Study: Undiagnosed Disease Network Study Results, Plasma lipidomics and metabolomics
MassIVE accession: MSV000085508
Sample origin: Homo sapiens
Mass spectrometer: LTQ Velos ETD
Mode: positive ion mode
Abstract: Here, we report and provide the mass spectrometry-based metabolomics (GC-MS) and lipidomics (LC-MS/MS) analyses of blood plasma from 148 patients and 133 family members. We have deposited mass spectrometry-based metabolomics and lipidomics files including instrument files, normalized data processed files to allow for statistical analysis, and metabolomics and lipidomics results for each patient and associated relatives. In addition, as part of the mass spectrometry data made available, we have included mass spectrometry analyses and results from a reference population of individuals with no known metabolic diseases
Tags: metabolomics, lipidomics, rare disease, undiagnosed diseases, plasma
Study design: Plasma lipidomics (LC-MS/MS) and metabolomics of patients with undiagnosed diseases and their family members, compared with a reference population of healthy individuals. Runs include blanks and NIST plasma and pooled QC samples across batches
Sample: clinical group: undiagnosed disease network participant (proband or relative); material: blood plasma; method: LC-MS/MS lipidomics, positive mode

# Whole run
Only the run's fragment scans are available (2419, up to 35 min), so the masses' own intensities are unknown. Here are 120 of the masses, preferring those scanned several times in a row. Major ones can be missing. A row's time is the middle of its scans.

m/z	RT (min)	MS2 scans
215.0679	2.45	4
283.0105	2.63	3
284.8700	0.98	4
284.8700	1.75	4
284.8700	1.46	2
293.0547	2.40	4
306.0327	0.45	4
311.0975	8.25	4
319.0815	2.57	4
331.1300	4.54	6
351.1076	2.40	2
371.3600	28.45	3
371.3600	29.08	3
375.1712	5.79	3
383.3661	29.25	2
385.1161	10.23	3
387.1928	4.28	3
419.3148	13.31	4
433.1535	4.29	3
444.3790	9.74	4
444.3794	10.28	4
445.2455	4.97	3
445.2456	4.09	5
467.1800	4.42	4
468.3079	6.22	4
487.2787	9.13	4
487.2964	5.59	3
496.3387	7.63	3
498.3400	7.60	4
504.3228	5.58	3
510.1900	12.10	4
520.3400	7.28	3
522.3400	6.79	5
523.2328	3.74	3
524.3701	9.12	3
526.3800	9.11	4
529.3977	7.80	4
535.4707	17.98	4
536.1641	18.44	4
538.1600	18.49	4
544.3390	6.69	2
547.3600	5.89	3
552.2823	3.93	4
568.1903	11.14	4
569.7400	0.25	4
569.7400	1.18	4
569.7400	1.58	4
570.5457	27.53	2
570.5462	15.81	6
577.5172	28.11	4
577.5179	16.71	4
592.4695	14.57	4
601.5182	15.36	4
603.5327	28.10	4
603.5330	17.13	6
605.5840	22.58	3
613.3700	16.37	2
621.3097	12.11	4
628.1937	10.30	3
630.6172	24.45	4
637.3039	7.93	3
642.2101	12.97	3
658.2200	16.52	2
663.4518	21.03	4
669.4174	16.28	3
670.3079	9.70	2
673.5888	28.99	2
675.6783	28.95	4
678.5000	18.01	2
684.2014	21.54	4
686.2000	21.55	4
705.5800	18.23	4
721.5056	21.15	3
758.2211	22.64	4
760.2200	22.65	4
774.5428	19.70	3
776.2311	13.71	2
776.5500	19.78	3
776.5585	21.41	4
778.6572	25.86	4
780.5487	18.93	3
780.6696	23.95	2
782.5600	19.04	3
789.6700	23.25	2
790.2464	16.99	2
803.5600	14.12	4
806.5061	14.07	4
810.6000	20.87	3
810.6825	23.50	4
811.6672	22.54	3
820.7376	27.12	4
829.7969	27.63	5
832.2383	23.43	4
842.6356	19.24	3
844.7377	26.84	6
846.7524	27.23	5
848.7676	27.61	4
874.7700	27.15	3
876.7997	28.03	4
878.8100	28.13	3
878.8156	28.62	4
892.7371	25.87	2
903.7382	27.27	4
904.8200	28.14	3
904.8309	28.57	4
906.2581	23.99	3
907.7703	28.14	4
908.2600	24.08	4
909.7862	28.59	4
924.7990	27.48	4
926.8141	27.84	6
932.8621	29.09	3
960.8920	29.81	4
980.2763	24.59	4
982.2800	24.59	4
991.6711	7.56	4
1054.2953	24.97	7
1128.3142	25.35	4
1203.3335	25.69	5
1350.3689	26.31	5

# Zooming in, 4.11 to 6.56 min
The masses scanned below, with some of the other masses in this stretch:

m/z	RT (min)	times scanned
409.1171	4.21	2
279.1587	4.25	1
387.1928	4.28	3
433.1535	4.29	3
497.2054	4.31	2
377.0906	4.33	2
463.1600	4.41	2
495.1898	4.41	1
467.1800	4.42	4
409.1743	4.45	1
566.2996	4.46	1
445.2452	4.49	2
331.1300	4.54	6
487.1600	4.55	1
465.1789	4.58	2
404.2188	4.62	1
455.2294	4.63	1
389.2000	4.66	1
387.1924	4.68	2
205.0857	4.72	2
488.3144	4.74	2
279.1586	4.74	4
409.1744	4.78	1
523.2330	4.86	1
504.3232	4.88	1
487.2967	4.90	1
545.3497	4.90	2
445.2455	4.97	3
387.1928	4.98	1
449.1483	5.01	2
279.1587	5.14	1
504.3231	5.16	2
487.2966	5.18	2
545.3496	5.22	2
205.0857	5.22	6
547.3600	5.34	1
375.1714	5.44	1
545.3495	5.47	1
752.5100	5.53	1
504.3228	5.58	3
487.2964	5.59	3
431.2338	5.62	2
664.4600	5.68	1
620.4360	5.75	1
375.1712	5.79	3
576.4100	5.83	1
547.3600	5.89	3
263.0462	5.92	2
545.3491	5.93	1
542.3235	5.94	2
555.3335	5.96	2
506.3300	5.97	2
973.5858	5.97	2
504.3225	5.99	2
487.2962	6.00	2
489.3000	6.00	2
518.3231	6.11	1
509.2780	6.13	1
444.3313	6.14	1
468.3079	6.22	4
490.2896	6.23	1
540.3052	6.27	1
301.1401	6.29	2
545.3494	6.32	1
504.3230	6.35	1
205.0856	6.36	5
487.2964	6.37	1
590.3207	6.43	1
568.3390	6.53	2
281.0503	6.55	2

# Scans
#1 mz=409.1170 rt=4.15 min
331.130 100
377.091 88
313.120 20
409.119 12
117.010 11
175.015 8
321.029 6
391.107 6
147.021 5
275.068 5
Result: Likely metal adduct ion.

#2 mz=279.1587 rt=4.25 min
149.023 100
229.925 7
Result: Ion C16H23O4+, likely [M+H]+ of C16H22O4; structure open. Likely class: Benzene and substituted derivatives.
Annotated peaks: m/z 149.023 C8H5O3+

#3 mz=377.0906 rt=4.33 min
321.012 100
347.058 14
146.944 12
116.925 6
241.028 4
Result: Reads as calcium adduct ion (CaC17H21O7+). A better scan would help confirm this.

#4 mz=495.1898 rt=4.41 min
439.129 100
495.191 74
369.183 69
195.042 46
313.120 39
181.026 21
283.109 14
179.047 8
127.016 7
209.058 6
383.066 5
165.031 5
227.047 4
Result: Formula candidates: C21H37O9P2+, score 0.85. Top candidate: [M+H]+ of C21H36O9P2. If C21H37O9P2+: fragment formulas: 439.129 C17H29O9P2+, 383.066 C13H21O9P2+, 369.183 C19H30O5P+, 313.120 C15H22O5P+, 283.109 C14H20O4P+, 227.047 C10H12O4P+, 209.058 C7H14O5P+, 195.042 C6H12O5P+, 181.026 C5H10O5P+, 179.047 C6H12O4P+, 165.031 C5H10O4P+, 127.016 C2H8O4P+. Mass differences fit C4H8 to 439.129.

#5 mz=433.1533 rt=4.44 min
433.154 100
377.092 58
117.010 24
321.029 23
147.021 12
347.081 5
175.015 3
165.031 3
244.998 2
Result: Ion formula probably C19H31O7P2+.
Chance of each structure for C19H30O7P2 [M+H]+: CC(C)(C)c1ccc(OP2(=O)OCC3(COP(=O)(O)C3)CO2)c(C(C)(C)C)c1 (in silico) (16%) | something else (84%)
Annotated peaks: m/z 147.021 C5H8O3P+ | m/z 165.031 C5H10O4P+ | m/z 175.015 C6H8O4P+ | m/z 244.998 C5H11O7P2+ | m/z 321.029 C11H15O7P2+ | m/z 347.081 C14H21O6P2+ loss of C5H10O | m/z 377.092 C15H23O7P2+ loss of C4H8 | m/z 433.154 C19H31O7P2+ (precursor)

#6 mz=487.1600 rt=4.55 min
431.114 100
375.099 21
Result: Formula candidates: C26H23N4O6+, score 0.13.

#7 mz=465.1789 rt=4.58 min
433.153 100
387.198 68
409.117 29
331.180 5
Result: Formula candidates: C21H29N4O6S+, score 0.28. Mass differences fit CH4O to 433.153, C4H8 to 409.117.

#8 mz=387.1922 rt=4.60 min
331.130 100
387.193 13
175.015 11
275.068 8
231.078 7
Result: Formula candidates: C19H32O6P+, score 0.63; C24H28NaO3+, score 0.11. Top candidate: [M+H]+ of C19H31O6P. If C19H32O6P+: peaks explained: 331.130 C15H24O6P+, 275.068 C11H16O6P+, 231.078 C10H16O4P+, 175.015 C6H8O4P+. Mass differences fit C4H8 to 331.130.

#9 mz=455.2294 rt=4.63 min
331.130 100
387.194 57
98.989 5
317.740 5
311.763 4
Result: Ion C25H27N8O+, likely [M+H]+ of C25H26N8O; structure open.
Annotated peaks: m/z 331.130 C18H15N6O+ | m/z 387.194 C22H23N6O+ loss of C3H4N2

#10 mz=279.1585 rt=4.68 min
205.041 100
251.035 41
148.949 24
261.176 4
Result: Ion formula probably C16H23O4+. Some main peaks are unassigned, so the spectrum may be mixed.

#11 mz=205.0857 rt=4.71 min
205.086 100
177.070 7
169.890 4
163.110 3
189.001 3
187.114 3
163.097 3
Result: Ion formula probably C12H13O3+. A better scan would help confirm this.

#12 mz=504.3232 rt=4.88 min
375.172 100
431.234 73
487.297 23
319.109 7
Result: Ion formula probably C29H47NO4P+.
Chance of each structure for C29H43O4P [M+NH4]+: CC(C)(C)c1cc2c(c(C(C)(C)C)c1)OP(=O)(O)Oc1c(cc(C(C)(C)C)cc1C(C)(C)C)C2 (47%) | something else (53%)
Annotated peaks: m/z 319.109 C17H20O4P+ | m/z 375.172 C21H28O4P+ | m/z 431.234 C25H36O4P+ loss of C4H11N | m/z 487.297 C29H44O4P+ loss of NH3

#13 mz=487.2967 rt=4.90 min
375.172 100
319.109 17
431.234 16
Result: [M+H]+ of C29H43O4P; best candidate, uncertain: CC(C)(C)c1cc2c(c(C(C)(C)C)c1)OP(=O)(O)Oc1c(cc(C(C)(C)C)cc1C(C)(C)C)C2. Likely class: Organic phosphoric acids and derivatives.
Chance of each structure for C29H43O4P [M+H]+: CC(C)(C)c1cc2c(c(C(C)(C)C)c1)OP(=O)(O)Oc1c(cc(C(C)(C)C)cc1C(C)(C)C)C2 (53%) | CC(C)(C)c1ccc2c(C(C)(C)C)c1Cc1c(C(C)(C)C)ccc(c1C(C)(C)C)OP(=O)(O)O2 (4%) | COP1(=O)Oc2c(cc(C(C)(C)C)cc2C(C)(C)C)-c2cc(C(C)(C)C)cc(C(C)(C)C)c2O1 (4%) | CC(C)(C)c1cc2c(c(C(C)(C)C)c1)Cc1c(cc(C(C)(C)C)cc1C(C)(C)C)OP(=O)(O)O2 (4%) | something else (35%)
Annotated peaks: m/z 319.109 C17H20O4P+ | m/z 375.172 C21H28O4P+ | m/z 431.234 C25H36O4P+ loss of C4H8

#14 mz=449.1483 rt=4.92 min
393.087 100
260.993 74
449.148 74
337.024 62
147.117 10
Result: Formula candidates: C19H31O8P2+, score 0.41; C24H27NaO5P+, score 0.14. Mass differences fit C4H8 to 393.087. Fragments with one fitting formula: 147.117 C11H15+.

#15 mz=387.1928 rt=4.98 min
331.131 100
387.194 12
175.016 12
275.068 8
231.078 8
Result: Formula candidates: C19H32O6P+, score 0.20. Mass differences fit C4H8 to 331.131.

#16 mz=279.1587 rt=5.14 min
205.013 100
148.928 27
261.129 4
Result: Ion formula probably C16H23O4+. Some main peaks are unassigned, so the spectrum may be mixed.

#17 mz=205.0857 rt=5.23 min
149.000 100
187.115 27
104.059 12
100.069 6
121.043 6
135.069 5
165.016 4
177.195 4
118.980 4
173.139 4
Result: Ion formula probably C12H13O3+. A better scan would help confirm this. Some main peaks are unassigned, so the spectrum may be mixed.

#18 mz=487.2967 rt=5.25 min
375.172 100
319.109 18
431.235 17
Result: [M+H]+ of C29H43O4P; best candidate, uncertain: CC(C)(C)c1cc2c(c(C(C)(C)C)c1)OP(=O)(O)Oc1c(cc(C(C)(C)C)cc1C(C)(C)C)C2. Likely class: Organic phosphoric acids and derivatives.
Chance of each structure for C29H43O4P [M+H]+: CC(C)(C)c1cc2c(c(C(C)(C)C)c1)OP(=O)(O)Oc1c(cc(C(C)(C)C)cc1C(C)(C)C)C2 (53%) | CC(C)(C)c1ccc2c(C(C)(C)C)c1Cc1c(C(C)(C)C)ccc(c1C(C)(C)C)OP(=O)(O)O2 (4%) | COP1(=O)Oc2c(cc(C(C)(C)C)cc2C(C)(C)C)-c2cc(C(C)(C)C)cc(C(C)(C)C)c2O1 (4%) | CC(C)(C)c1cc2c(c(C(C)(C)C)c1)Cc1c(cc(C(C)(C)C)cc1C(C)(C)C)OP(=O)(O)O2 (4%) | something else (35%)
Annotated peaks: m/z 319.109 C17H20O4P+ | m/z 375.172 C21H28O4P+ | m/z 431.235 C25H36O4P+ loss of C4H8

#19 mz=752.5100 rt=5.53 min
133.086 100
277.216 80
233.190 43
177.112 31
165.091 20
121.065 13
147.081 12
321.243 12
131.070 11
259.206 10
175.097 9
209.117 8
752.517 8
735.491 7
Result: Fragments with one fitting formula: 165.091 C10H13O2+, 133.086 C6H13O3+, 131.070 C6H11O3+, 121.065 C8H9O+. Possible markers: 133.086 (polyethylene glycol unit).

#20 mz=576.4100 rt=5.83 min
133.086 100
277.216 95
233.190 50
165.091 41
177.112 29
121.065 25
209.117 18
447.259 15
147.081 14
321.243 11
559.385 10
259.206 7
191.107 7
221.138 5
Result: [M+NH4]+ of C30H54O9; best candidate, uncertain: Anapoe-X-114, CC(C)(C)CC(C)(C)c1ccc(OCCOCCOCCOCCOCCOCCOCCOCCO)cc1. Likely class: Benzene and substituted derivatives.
Chance of each structure for C30H54O9 [M+NH4]+: Anapoe-X-114, CC(C)(C)CC(C)(C)c1ccc(OCCOCCOCCOCCOCCOCCOCCOCCO)cc1 (61%) | something else (39%)
Annotated peaks: m/z 121.065 C8H9O+ | m/z 133.086 C6H13O3+ | m/z 147.081 C10H11O+ | m/z 165.091 C10H13O2+ | m/z 177.112 C8H17O4+ | m/z 191.107 C12H15O2+ | m/z 209.117 C12H17O3+ | m/z 221.138 C10H21O5+ | m/z 233.190 C16H25O+ | m/z 259.206 C18H27O+ | m/z 277.216 C18H29O2+ | m/z 447.259 C22H39O9+ | m/z 559.385 C30H55O9+ loss of NH3

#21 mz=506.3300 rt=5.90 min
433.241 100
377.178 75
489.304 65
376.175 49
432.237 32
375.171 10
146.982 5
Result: Mass differences fit NH3 to 489.304.

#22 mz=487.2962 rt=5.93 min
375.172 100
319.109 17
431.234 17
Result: [M+H]+ of C29H43O4P; best candidate, uncertain: CC(C)(C)c1cc2c(c(C(C)(C)C)c1)OP(=O)(O)Oc1c(cc(C(C)(C)C)cc1C(C)(C)C)C2. Likely class: Organic phosphoric acids and derivatives.
Chance of each structure for C29H43O4P [M+H]+: CC(C)(C)c1cc2c(c(C(C)(C)C)c1)OP(=O)(O)Oc1c(cc(C(C)(C)C)cc1C(C)(C)C)C2 (54%) | CC(C)(C)c1ccc2c(C(C)(C)C)c1Cc1c(C(C)(C)C)ccc(c1C(C)(C)C)OP(=O)(O)O2 (4%) | COP1(=O)Oc2c(cc(C(C)(C)C)cc2C(C)(C)C)-c2cc(C(C)(C)C)cc(C(C)(C)C)c2O1 (4%) | CC(C)(C)c1cc2c(c(C(C)(C)C)c1)Cc1c(cc(C(C)(C)C)cc1C(C)(C)C)OP(=O)(O)O2 (4%) | something else (34%)
Annotated peaks: m/z 319.109 C17H20O4P+ | m/z 375.172 C21H28O4P+ | m/z 431.234 C25H36O4P+ loss of C4H8

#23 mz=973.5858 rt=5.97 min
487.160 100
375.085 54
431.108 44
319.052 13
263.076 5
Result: Comes out with scan 22, and together they fit one molecule, C29H43O4P, as [M+H]+ there and [2M+H]+ here. So this ion is probably C58H87O8P2+.
Annotated peaks: m/z 319.052 C19H12O3P+

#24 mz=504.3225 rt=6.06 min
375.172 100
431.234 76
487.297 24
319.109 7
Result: Elutes with scan 22, and the two masses fit one molecule, C29H43O4P, as [M+H]+ there and [M+NH4]+ here. The ion is then C29H47NO4P+.
Chance of each structure for C29H43O4P [M+NH4]+: CC(C)(C)c1cc2c(c(C(C)(C)C)c1)OP(=O)(O)Oc1c(cc(C(C)(C)C)cc1C(C)(C)C)C2 (47%) | something else (53%)
Annotated peaks: m/z 319.109 C17H20O4P+ | m/z 375.172 C21H28O4P+ | m/z 431.234 C25H36O4P+ loss of C4H11N | m/z 487.297 C29H44O4P+ loss of NH3

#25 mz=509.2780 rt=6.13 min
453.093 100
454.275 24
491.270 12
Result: Ion formula C29H43NaO4P+; adduct and structure open. This ion alone may not settle the call.

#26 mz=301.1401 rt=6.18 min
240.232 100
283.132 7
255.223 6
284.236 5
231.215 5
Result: Ion formula C16H22NaO4+; adduct and structure open. This ion alone may not settle the call. Some main peaks are unassigned, so the spectrum may be mixed.

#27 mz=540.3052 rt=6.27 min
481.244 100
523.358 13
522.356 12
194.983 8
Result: Ion formula C26H48NNaO7P+; adduct and structure open. A better scan would help confirm this. Some main peaks are unassigned, so the spectrum may be mixed.

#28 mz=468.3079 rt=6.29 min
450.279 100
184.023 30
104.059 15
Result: Ion formula C22H47NO7P+; adduct and structure open. A better scan would help confirm this. Some main peaks are unassigned, so the spectrum may be mixed.

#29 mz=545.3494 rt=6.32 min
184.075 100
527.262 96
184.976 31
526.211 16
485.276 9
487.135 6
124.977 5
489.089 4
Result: Ion formula probably C31H50N2O4P+. This ion alone may not settle the call.
Annotated peaks: m/z 184.075 C12H10NO+

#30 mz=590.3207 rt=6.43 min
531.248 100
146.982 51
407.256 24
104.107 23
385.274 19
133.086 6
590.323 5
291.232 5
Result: A weak lead: LPC 22:6, C30H50NO7P, [M+Na]+.
Annotated peaks: m/z 104.107 C5H14NO+ | m/z 146.982 C2H5NaO4P+ | m/z 291.232 C19H31O2+ | m/z 385.274 C25H37O3+ | m/z 531.248 C27H41NaO7P+ loss of C3H9N | m/z 590.323 C30H50NNaO7P+ (precursor)

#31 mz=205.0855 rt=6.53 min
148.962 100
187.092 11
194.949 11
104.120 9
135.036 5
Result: Ion formula probably C12H13O3+. A better scan would help confirm this. Some main peaks are unassigned, so the spectrum may be mixed.

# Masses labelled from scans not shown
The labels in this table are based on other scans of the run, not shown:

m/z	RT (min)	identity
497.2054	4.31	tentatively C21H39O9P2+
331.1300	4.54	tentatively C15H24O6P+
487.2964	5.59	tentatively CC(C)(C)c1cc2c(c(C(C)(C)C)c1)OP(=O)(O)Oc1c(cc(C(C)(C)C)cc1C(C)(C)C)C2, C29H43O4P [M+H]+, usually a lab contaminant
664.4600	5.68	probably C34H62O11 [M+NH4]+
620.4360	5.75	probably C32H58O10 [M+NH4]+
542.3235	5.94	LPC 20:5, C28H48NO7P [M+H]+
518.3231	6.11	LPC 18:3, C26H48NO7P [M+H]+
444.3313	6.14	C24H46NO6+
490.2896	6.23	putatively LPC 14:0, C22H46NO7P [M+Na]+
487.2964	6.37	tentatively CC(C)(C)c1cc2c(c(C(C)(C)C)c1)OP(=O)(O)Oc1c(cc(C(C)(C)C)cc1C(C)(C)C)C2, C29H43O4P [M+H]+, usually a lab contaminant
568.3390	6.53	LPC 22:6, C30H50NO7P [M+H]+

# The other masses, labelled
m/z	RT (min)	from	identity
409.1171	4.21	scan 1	probably a metal adduct ion
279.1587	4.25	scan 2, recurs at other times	probably C16H22O4 [M+H]+ (perhaps background, or a peak's tail)
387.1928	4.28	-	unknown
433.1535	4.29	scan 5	tentatively C19H31O7P2+
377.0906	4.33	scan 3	probably a calcium adduct ion
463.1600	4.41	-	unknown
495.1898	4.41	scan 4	unknown
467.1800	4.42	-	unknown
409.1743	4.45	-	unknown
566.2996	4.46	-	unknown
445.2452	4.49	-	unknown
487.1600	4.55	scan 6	unknown
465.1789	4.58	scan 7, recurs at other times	unknown (perhaps background, or a peak's tail)
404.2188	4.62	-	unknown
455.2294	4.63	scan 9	probably C25H26N8O [M+H]+
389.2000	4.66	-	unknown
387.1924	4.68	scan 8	unknown
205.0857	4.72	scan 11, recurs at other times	tentatively C12H13O3+ (perhaps background, or a peak's tail)
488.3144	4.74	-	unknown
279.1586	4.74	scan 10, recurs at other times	tentatively C16H23O4+ (the spectrum may be mixed) (perhaps background, or a peak's tail)
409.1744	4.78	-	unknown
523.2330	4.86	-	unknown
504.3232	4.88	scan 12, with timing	probably [M+NH4]+ of the molecule that gives 487.2967 (C29H43O4P), usually a lab contaminant
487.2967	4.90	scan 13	tentatively CC(C)(C)c1cc2c(c(C(C)(C)C)c1)OP(=O)(O)Oc1c(cc(C(C)(C)C)cc1C(C)(C)C)C2, C29H43O4P [M+H]+, usually a lab contaminant
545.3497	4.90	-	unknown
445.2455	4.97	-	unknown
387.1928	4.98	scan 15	unknown
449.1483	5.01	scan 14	unknown
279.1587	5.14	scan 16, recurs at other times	tentatively C16H23O4+ (the spectrum may be mixed) (perhaps background, or a peak's tail)
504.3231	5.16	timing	probably [M+NH4]+ of the molecule that gives 487.2966 (C29H43O4P), usually a lab contaminant
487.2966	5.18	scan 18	tentatively CC(C)(C)c1cc2c(c(C(C)(C)C)c1)OP(=O)(O)Oc1c(cc(C(C)(C)C)cc1C(C)(C)C)C2, C29H43O4P [M+H]+, usually a lab contaminant
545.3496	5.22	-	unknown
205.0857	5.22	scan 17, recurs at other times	tentatively C12H13O3+ (the spectrum may be mixed) (perhaps background, or a peak's tail)
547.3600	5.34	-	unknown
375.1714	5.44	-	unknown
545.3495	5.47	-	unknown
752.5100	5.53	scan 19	unknown
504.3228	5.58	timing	probably [M+NH4]+ of the molecule that gives 487.2964 (C29H43O4P), usually a lab contaminant
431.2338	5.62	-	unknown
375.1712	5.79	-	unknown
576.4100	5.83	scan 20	tentatively Anapoe-X-114, C30H54O9 [M+NH4]+, usually a lab contaminant
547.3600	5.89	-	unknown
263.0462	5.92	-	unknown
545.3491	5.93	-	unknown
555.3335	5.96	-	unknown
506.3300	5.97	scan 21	unknown
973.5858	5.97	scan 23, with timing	probably [2M+H]+ of the molecule that gives 487.2962 (C29H43O4P), usually a lab contaminant
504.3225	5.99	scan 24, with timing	probably [M+NH4]+ of the molecule that gives 487.2962 (C29H43O4P), usually a lab contaminant
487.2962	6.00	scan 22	tentatively CC(C)(C)c1cc2c(c(C(C)(C)C)c1)OP(=O)(O)Oc1c(cc(C(C)(C)C)cc1C(C)(C)C)C2, C29H43O4P [M+H]+, usually a lab contaminant
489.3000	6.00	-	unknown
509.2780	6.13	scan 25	probably C29H43NaO4P+
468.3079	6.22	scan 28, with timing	probably [M+H]+ of the molecule that gives 490.2896 (putatively LPC 14:0)
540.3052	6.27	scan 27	probably C26H48NNaO7P+ (the spectrum may be mixed)
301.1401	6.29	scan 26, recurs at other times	probably C16H22NaO4+ (the spectrum may be mixed) (perhaps background, or a peak's tail)
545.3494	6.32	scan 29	tentatively C31H50N2O4P+
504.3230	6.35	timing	probably [M+NH4]+ of the molecule that gives 487.2964 (C29H43O4P), usually a lab contaminant
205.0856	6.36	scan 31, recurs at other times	tentatively C12H13O3+ (the spectrum may be mixed) (perhaps background, or a peak's tail)
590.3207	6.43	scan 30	tentatively LPC 22:6, C30H50NO7P [M+Na]+
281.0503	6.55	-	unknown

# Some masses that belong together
- At 4.90 min, 2 masses probably come from one molecule, tentatively CC(C)(C)c1cc2c(c(C(C)(C)C)c1)OP(=O)(O)Oc1c(cc(C(C)(C)C)cc1C(C)(C)C)C2 (C29H43O4P), usually a lab contaminant: 487.2967 [M+H]+ and 504.3232 [M+NH4]+.
- At 5.18 min, 2 masses probably come from one molecule, tentatively CC(C)(C)c1cc2c(c(C(C)(C)C)c1)OP(=O)(O)Oc1c(cc(C(C)(C)C)cc1C(C)(C)C)C2 (C29H43O4P), usually a lab contaminant: 487.2966 [M+H]+ and 504.3231 [M+NH4]+.
- At 5.59 min, 2 masses probably come from one molecule, tentatively CC(C)(C)c1cc2c(c(C(C)(C)C)c1)OP(=O)(O)Oc1c(cc(C(C)(C)C)cc1C(C)(C)C)C2 (C29H43O4P), usually a lab contaminant: 487.2964 [M+H]+ and 504.3228 [M+NH4]+.
- At 6.00 min, 3 masses probably come from one molecule, tentatively CC(C)(C)c1cc2c(c(C(C)(C)C)c1)OP(=O)(O)Oc1c(cc(C(C)(C)C)cc1C(C)(C)C)C2 (C29H43O4P), usually a lab contaminant: 487.2962 [M+H]+, 504.3225 [M+NH4]+ and 973.5858 [2M+H]+.
- At 6.23 min, 2 masses probably come from one molecule, putatively LPC 14:0 (C22H46NO7P): 490.2896 [M+Na]+ and 468.3079 [M+H]+.
- At 6.37 min, 2 masses probably come from one molecule, tentatively CC(C)(C)c1cc2c(c(C(C)(C)C)c1)OP(=O)(O)Oc1c(cc(C(C)(C)C)cc1C(C)(C)C)C2 (C29H43O4P), usually a lab contaminant: 487.2964 [M+H]+ and 504.3230 [M+NH4]+.